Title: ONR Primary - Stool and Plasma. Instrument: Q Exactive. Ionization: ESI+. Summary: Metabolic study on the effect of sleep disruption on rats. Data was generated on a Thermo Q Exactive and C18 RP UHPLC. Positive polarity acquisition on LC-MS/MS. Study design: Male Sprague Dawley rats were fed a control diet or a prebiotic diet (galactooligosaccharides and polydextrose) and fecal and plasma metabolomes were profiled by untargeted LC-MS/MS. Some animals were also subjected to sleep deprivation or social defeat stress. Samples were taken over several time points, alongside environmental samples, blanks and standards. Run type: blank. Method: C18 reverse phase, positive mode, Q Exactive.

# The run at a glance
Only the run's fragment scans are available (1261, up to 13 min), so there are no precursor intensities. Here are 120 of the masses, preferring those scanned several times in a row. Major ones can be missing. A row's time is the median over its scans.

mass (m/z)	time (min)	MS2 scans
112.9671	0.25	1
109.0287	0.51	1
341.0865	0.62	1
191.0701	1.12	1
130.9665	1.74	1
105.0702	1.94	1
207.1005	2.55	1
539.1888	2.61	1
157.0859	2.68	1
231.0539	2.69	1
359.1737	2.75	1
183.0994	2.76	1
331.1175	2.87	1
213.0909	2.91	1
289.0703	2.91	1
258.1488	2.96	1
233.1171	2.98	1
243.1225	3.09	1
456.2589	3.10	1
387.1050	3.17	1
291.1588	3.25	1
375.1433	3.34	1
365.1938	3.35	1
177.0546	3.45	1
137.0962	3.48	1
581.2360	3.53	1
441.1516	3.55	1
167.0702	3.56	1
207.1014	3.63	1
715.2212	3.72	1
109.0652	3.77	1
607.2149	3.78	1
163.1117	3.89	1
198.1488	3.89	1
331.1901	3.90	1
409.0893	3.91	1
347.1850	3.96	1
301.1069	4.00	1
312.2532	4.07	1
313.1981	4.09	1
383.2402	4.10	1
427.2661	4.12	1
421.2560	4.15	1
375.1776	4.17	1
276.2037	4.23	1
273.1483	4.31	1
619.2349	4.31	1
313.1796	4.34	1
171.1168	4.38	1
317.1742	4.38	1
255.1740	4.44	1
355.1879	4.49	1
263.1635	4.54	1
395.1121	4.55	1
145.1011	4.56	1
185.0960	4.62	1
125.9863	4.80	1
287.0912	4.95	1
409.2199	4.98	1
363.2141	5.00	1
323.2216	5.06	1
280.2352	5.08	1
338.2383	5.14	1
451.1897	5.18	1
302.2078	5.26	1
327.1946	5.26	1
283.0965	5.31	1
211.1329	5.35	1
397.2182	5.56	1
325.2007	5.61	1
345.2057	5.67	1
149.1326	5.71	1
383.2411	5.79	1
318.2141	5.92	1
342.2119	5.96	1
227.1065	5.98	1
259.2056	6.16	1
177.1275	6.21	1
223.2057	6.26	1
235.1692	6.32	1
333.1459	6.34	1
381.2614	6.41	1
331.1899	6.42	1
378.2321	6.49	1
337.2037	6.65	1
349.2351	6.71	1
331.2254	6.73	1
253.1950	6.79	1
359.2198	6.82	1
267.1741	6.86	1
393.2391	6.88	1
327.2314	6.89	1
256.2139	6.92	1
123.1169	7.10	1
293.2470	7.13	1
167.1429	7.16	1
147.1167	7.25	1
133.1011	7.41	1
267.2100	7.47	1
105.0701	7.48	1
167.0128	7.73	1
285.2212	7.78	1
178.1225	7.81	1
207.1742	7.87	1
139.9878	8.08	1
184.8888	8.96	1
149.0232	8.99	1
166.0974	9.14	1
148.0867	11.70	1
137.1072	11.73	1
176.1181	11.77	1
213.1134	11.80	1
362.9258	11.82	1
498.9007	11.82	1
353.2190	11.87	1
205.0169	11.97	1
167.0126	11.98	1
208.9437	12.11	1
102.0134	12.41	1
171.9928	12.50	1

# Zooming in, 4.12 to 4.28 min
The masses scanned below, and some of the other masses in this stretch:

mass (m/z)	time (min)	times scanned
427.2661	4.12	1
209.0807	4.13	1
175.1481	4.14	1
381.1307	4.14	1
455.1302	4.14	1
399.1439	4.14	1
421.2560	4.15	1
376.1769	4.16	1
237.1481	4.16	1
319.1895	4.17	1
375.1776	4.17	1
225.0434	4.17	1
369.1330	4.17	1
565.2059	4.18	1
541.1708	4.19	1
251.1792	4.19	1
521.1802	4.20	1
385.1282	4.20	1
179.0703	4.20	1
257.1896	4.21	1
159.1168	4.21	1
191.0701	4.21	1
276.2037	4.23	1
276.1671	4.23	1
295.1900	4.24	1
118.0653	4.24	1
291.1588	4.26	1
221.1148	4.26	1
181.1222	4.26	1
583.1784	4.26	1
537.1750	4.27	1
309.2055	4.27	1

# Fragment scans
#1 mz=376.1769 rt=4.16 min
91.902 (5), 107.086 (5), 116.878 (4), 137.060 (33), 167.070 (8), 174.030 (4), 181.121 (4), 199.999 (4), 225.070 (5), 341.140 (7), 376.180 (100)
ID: Low-mass fragments fit 107.086 C8H11+.

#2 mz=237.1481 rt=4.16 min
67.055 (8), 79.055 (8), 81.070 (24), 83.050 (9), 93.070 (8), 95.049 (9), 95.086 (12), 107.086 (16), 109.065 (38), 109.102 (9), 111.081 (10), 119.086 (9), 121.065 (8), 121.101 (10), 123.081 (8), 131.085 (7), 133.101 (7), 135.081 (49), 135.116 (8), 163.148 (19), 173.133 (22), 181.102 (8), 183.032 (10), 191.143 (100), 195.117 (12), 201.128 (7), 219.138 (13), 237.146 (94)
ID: Neutral losses: H2O to 219.138, CH2O2 to 191.143, CH2O2 + H2O to 173.133, C2H2O3 to 163.148. Low-mass fragments fit 173.133 C13H17+, 163.148 C12H19+, 135.081 C9H11O+, 133.101 C10H13+, 123.081 C8H11O+, 121.101 C9H13+, 121.065 C8H9O+, 119.086 C9H11+, 111.081 C7H11O+, 109.102 C8H13+, 109.065 C7H9O+, 107.086 C8H11+, 95.086 C7H11+, 95.049 C6H7O+, 93.070 C7H9+, 83.050 C5H7O+, 81.070 C6H9+, 79.055 C6H7+.

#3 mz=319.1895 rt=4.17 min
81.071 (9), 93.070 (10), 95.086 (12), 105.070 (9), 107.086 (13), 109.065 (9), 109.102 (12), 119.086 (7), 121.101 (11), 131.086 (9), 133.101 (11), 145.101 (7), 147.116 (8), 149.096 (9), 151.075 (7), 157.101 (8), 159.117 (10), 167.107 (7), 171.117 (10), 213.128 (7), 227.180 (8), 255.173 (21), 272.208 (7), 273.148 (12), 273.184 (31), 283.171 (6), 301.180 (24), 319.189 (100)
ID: Neutral losses: H2O to 301.180, CH2O2 to 273.184, C2H6O to 273.148, CH2O2 + H2O to 255.173. Low-mass fragments fit 171.117 C13H15+, 159.117 C12H15+, 149.096 C10H13O+, 145.101 C11H13+, 133.101 C10H13+, 131.086 C10H11+, 121.101 C9H13+, 119.086 C9H11+, 109.102 C8H13+, 109.065 C7H9O+, 107.086 C8H11+, 105.070 C8H9+, 95.086 C7H11+, 93.070 C7H9+, 81.071 C6H9+.

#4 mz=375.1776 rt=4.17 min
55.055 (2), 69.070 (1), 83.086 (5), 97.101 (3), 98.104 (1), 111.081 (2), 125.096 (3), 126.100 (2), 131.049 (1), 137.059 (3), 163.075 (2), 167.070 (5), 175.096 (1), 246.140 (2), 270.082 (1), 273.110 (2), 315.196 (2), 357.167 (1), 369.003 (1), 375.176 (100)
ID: Low-mass fragments fit 125.096 C8H13O+, 111.081 C7H11O+, 97.101 C7H13+, 83.086 C6H11+, 69.070 C5H9+. Ranked ion formulas (unconfirmed): C19H28NaO6+ 0.17.

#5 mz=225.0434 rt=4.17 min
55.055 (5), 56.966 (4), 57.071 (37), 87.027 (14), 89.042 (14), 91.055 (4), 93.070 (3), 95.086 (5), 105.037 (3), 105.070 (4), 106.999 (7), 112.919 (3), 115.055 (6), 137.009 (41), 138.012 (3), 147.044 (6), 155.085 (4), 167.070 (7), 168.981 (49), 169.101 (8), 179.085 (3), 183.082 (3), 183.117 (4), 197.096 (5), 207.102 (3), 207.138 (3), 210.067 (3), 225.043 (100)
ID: Tentative composition C8H17OS3+.
Assigned peaks: 55.055 C4H7+ loss of C4H10OS3 | 57.071 C4H9+ loss of C4H8OS3 | 87.027 C4H7S+ loss of C4H10OS2 | 89.042 C4H9S+ loss of C4H8OS2 | 91.055 C7H7+ | 93.070 C7H9+ | 95.086 C7H11+ | 105.037 C4H9OS+ loss of C4H8S2 | 105.070 C8H9+ | 106.999 C3H7S2+ loss of C5H10OS | 137.009 C4H9OS2+ loss of C4H8S | 168.981 C4H9OS3+ loss of C4H8 | 225.043 C8H17OS3+ precursor
Candidates for C8H16OS3 [M+H]+, with the chance of each: CC1(C)CS(=O)CC(C)(C)SS1 (in silico) 0.08 | Foetisulfide A, CCC(C)SSCC=C[S+](C)[O-] 0.05 | CC1(C)CS(=O)C(C)(C)CSS1 (in silico) 0.04 | CC1(C)CSSCC(C)(C)S1=O (in silico) 0.03 | something else 0.80

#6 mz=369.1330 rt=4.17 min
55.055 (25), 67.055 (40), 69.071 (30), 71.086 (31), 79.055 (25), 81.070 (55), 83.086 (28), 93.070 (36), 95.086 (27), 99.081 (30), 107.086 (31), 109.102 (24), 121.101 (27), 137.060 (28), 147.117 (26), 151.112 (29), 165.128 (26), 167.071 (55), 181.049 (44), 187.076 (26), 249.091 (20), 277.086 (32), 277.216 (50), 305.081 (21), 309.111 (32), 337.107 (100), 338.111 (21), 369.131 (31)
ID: Tentative composition C21H21O6+.
Assigned peaks: 55.055 C4H7+ | 67.055 C5H7+ | 69.071 C5H9+ | 71.086 C5H11+ | 79.055 C6H7+ | 81.070 C6H9+ | 83.086 C6H11+ | 93.070 C7H9+ | 95.086 C7H11+ | 99.081 C6H11O+ | 107.086 C8H11+ | 109.102 C8H13+ | 121.101 C9H13+ | 137.060 C8H9O2+ | 147.117 C11H15+ | 151.112 C10H15O+ | 167.071 C9H11O3+ | 187.076 C12H11O2+ loss of C9H10O4 | 249.091 C17H13O2+ loss of C4H8O4 | 305.081 C19H13O4+ | 337.107 C20H17O5+ loss of CH4O | 369.131 C21H21O6+ precursor

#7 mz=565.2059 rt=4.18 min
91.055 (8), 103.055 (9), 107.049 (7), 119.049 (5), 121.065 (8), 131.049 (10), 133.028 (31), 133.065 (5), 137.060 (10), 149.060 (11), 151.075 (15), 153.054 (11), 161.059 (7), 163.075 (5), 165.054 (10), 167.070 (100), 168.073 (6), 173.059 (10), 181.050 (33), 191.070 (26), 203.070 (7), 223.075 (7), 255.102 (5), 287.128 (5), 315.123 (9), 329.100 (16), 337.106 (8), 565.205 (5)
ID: Ion formula C31H33O10+; adduct and structure open.
Assigned peaks: 91.055 C7H7+ | 103.055 C8H7+ | 107.049 C7H7O+ | 119.049 C8H7O+ | 121.065 C8H9O+ | 131.049 C9H7O+ | 133.028 C8H5O2+ | 133.065 C9H9O+ | 137.060 C8H9O2+ | 149.060 C9H9O2+ | 151.075 C9H11O2+ | 153.054 C8H9O3+ | 161.059 C10H9O2+ | 165.054 C9H9O3+ | 167.070 C9H11O3+ | 173.059 C11H9O2+ | 181.050 C9H9O4+ | 191.070 C11H11O3+ | 203.070 C12H11O3+ | 223.075 C15H11O2+ | 255.102 C16H15O3+ | 287.128 C17H19O4+ | 315.123 C18H19O5+ | 565.205 C31H33O10+ precursor

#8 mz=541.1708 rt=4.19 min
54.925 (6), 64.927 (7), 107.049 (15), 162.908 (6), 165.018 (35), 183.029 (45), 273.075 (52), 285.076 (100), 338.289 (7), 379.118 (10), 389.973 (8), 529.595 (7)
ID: Ion C28H29O11+, likely [M+H]+ of C28H28O11; structure open. Class: Flavonoids.
Assigned peaks: 107.049 C7H7O+ | 165.018 C8H5O4+ | 183.029 C8H7O5+ | 273.075 C15H13O5+ | 285.076 C16H13O5+ | 379.118 C22H19O6+ loss of C6H10O5

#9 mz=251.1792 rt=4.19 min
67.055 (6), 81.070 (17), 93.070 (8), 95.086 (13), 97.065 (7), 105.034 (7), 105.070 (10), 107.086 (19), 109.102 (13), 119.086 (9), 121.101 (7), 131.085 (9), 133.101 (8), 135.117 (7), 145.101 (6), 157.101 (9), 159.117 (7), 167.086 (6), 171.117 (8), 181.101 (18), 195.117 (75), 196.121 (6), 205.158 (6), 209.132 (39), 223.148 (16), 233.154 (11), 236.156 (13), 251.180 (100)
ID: Ion formula C19H23+; adduct and structure open.
Assigned peaks: 67.055 C5H7+ loss of C14H16 | 81.070 C6H9+ loss of C13H14 | 93.070 C7H9+ loss of C12H14 | 95.086 C7H11+ loss of C12H12 | 105.070 C8H9+ loss of C11H14 | 107.086 C8H11+ loss of C11H12 | 109.102 C8H13+ loss of C11H10 | 119.086 C9H11+ loss of C10H12 | 121.101 C9H13+ loss of C10H10 | 131.085 C10H11+ loss of C9H12 | 133.101 C10H13+ loss of C9H10 | 135.117 C10H15+ loss of C9H8 | 145.101 C11H13+ loss of C8H10 | 157.101 C12H13+ loss of C7H10 | 159.117 C12H15+ loss of C7H8 | 167.086 C13H11+ loss of C6H12 | 171.117 C13H15+ loss of C6H8 | 181.101 C14H13+ loss of C5H10 | 195.117 C15H15+ loss of C4H8 | 209.132 C16H17+ loss of C3H6 | 223.148 C17H19+ loss of C2H4 | 236.156 C18H20+• | 251.180 C19H23+ precursor

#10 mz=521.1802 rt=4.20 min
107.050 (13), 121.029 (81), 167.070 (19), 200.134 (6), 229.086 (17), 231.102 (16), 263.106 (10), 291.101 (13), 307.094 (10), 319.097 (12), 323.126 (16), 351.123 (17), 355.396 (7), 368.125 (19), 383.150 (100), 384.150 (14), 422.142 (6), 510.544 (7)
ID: Ion formula C29H29O9+; adduct and structure open.
Assigned peaks: 107.050 C7H7O+ | 121.029 C7H5O2+ | 167.070 C9H11O3+ | 229.086 C14H13O3+ | 231.102 C14H15O3+ | 319.097 C20H15O4+ | 351.123 C21H19O5+ loss of C8H10O4 | 383.150 C22H23O6+ loss of C7H6O3

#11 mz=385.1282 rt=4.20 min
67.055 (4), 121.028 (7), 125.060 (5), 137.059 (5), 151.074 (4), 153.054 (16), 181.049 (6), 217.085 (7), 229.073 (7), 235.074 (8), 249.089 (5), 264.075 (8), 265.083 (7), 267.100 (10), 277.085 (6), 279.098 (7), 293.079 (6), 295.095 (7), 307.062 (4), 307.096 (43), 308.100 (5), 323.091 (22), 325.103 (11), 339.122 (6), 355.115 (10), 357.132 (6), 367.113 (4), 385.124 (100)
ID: Low-mass fragments fit 125.060 C7H9O2+, 121.028 C7H5O2+, 67.055 C5H7+.

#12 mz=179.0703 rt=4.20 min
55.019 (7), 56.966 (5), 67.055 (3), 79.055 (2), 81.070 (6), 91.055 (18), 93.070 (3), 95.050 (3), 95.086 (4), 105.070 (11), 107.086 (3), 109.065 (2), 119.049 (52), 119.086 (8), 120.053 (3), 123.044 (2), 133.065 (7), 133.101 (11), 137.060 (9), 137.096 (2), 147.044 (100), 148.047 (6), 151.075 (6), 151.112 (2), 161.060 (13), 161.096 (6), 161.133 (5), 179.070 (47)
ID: Likely Methyl 4-hydroxycinnamate, COC(=O)C=Cc1ccc(O)cc1 or a close isomer (C10H10O3, [M+H]+). Class: Cinnamic acids and derivatives.
Assigned peaks: 55.019 C3H3O+ loss of C7H8O2 | 81.070 C6H9+ loss of C4H2O3 | 91.055 C7H7+ loss of C3H4O3 | 105.070 C8H9+ loss of C2H2O3 | 119.049 C8H7O+ loss of C2H4O2 | 133.065 C9H9O+ loss of CH2O2 | 137.060 C8H9O2+ loss of C2H2O | 147.044 C9H7O2+ loss of CH4O | 151.075 C9H11O2+ loss of CO | 161.060 C10H9O2+ loss of H2O | 179.070 C10H11O3+ precursor
Candidates for C10H10O3 [M+H]+, with the chance of each: Methyl 4-hydroxycinnamate, COC(=O)C=Cc1ccc(O)cc1 0.39 | methyl (2E)-3-(3-hydroxyphenyl)acrylate, COC(=O)C=Cc1cccc(O)c1 0.04 | something else 0.57

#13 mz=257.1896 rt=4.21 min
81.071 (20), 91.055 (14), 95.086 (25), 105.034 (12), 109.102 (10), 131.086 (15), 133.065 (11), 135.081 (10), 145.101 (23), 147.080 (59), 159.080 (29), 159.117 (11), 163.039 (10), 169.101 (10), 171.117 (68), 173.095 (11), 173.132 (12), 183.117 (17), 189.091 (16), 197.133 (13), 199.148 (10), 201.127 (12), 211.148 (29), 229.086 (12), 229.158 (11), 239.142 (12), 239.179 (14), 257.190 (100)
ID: Ion formula C18H25O+; adduct and structure open.
Assigned peaks: 81.071 C6H9+ loss of C12H16O | 91.055 C7H7+ loss of C11H18O | 95.086 C7H11+ loss of C11H14O | 105.034 C7H5O+ loss of C11H20 | 109.102 C8H13+ loss of C10H12O | 131.086 C10H11+ loss of C8H14O | 133.065 C9H9O+ loss of C9H16 | 135.081 C9H11O+ loss of C9H14 | 145.101 C11H13+ loss of C7H12O | 147.080 C10H11O+ loss of C8H14 | 159.080 C11H11O+ loss of C7H14 | 159.117 C12H15+ loss of C6H10O | 169.101 C13H13+ loss of C5H12O | 171.117 C13H15+ loss of C5H10O | 173.132 C13H17+ loss of C5H8O | 183.117 C14H15+ loss of C4H10O | 197.133 C15H17+ loss of C3H8O | 199.148 C15H19+ loss of C3H6O | 211.148 C16H19+ loss of C2H6O | 229.158 C16H21O+ loss of C2H4 | 257.190 C18H25O+ precursor

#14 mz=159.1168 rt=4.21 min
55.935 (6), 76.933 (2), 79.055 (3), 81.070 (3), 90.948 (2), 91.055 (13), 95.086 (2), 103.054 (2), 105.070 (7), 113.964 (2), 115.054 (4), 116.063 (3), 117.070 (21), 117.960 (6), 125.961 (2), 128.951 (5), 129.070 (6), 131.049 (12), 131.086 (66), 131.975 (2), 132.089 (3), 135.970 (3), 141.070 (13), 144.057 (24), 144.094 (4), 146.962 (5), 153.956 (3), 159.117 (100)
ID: Ion formula C12H15+; adduct and structure open.
Assigned peaks: 79.055 C6H7+ loss of C6H8 | 91.055 C7H7+ loss of C5H8 | 105.070 C8H9+ loss of C4H6 | 115.054 C9H7+ loss of C3H8 | 117.070 C9H9+ loss of C3H6 | 129.070 C10H9+ loss of C2H6 | 131.086 C10H11+ loss of C2H4 | 159.117 C12H15+ precursor

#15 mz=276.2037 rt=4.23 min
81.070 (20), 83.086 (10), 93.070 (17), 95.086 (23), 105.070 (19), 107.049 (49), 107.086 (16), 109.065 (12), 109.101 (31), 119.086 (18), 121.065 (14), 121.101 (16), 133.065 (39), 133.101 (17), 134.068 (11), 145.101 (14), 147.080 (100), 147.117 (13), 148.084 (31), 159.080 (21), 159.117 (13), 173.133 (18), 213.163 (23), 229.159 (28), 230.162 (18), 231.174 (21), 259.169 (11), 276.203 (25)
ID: Tentative composition C18H27O2+. What was isolated is the M+1 isotope of that ion.

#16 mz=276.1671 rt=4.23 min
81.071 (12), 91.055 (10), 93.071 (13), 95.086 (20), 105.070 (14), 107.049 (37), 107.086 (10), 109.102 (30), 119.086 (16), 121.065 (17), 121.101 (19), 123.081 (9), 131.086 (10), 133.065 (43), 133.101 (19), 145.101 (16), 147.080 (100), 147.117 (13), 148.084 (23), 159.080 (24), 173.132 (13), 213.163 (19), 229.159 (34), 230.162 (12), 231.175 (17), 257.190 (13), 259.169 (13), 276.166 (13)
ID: Low-mass fragments fit 147.117 C11H15+, 133.101 C10H13+, 123.081 C8H11O+, 121.101 C9H13+, 121.065 C8H9O+, 119.086 C9H11+, 109.102 C8H13+, 107.086 C8H11+, 107.049 C7H7O+, 105.070 C8H9+, 95.086 C7H11+, 93.071 C7H9+, 91.055 C7H7+, 81.071 C6H9+.

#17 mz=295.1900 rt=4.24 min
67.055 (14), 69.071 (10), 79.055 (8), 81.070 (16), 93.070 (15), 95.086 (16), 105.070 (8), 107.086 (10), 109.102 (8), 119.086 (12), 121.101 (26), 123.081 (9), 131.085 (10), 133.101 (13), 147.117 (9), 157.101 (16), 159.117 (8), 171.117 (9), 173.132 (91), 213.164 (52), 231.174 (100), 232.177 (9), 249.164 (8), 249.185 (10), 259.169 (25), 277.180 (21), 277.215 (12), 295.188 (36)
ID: Ion C17H27O4+, likely [M+H]+ of C17H26O4; structure open.
Assigned peaks: 67.055 C5H7+ | 69.071 C5H9+ | 79.055 C6H7+ | 81.070 C6H9+ | 93.070 C7H9+ | 95.086 C7H11+ | 105.070 C8H9+ loss of C9H18O4 | 107.086 C8H11+ loss of C9H16O4 | 109.102 C8H13+ loss of C9H14O4 | 119.086 C9H11+ loss of C8H16O4 | 121.101 C9H13+ loss of C8H14O4 | 123.081 C8H11O+ loss of C9H16O3 | 131.085 C10H11+ loss of C7H16O4 | 133.101 C10H13+ loss of C7H14O4 | 147.117 C11H15+ loss of C6H12O4 | 157.101 C12H13+ | 159.117 C12H15+ loss of C5H12O4 | 173.132 C13H17+ loss of C4H10O4 | 213.164 C16H21+ | 231.174 C16H23O+ loss of CH2O2 + H2O | 249.185 C16H25O2+ loss of CH2O2 | 259.169 C17H23O2+ loss of 2 H2O | 277.180 C17H25O3+ loss of H2O | 295.188 C17H27O4+ precursor

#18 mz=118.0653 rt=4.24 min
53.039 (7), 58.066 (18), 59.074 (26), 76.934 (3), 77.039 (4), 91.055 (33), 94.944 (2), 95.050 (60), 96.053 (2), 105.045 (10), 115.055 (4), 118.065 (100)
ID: Ion formula C8H8N+; adduct and structure open.

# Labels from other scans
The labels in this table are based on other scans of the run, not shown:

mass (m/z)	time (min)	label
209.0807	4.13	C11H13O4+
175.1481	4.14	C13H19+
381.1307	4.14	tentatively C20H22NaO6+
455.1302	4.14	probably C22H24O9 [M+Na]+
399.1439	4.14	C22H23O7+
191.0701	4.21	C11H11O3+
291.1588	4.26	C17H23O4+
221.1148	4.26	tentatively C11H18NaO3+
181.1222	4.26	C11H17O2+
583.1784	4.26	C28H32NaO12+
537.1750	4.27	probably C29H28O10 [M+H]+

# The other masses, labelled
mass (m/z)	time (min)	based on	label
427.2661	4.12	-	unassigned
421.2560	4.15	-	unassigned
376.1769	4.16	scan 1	unassigned
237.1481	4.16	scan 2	unassigned
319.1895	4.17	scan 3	unassigned
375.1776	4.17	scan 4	unassigned
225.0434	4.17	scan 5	tentatively C8H17OS3+
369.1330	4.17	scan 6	tentatively C21H21O6+
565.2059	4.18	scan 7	C31H33O10+
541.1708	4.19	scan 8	probably C28H28O11 [M+H]+
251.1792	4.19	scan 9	C19H23+
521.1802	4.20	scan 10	C29H29O9+
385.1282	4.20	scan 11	unassigned
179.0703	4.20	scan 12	likely Methyl 4-hydroxycinnamate or an isomer, C10H10O3 [M+H]+
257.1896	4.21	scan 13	C18H25O+
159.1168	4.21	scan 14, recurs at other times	C12H15+ (perhaps background, or a peak's tail)
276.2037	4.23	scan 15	perhaps an isotope peak of C18H27O2+
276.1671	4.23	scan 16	unassigned
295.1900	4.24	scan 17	probably C17H26O4 [M+H]+
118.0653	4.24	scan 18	probably C8H8N+
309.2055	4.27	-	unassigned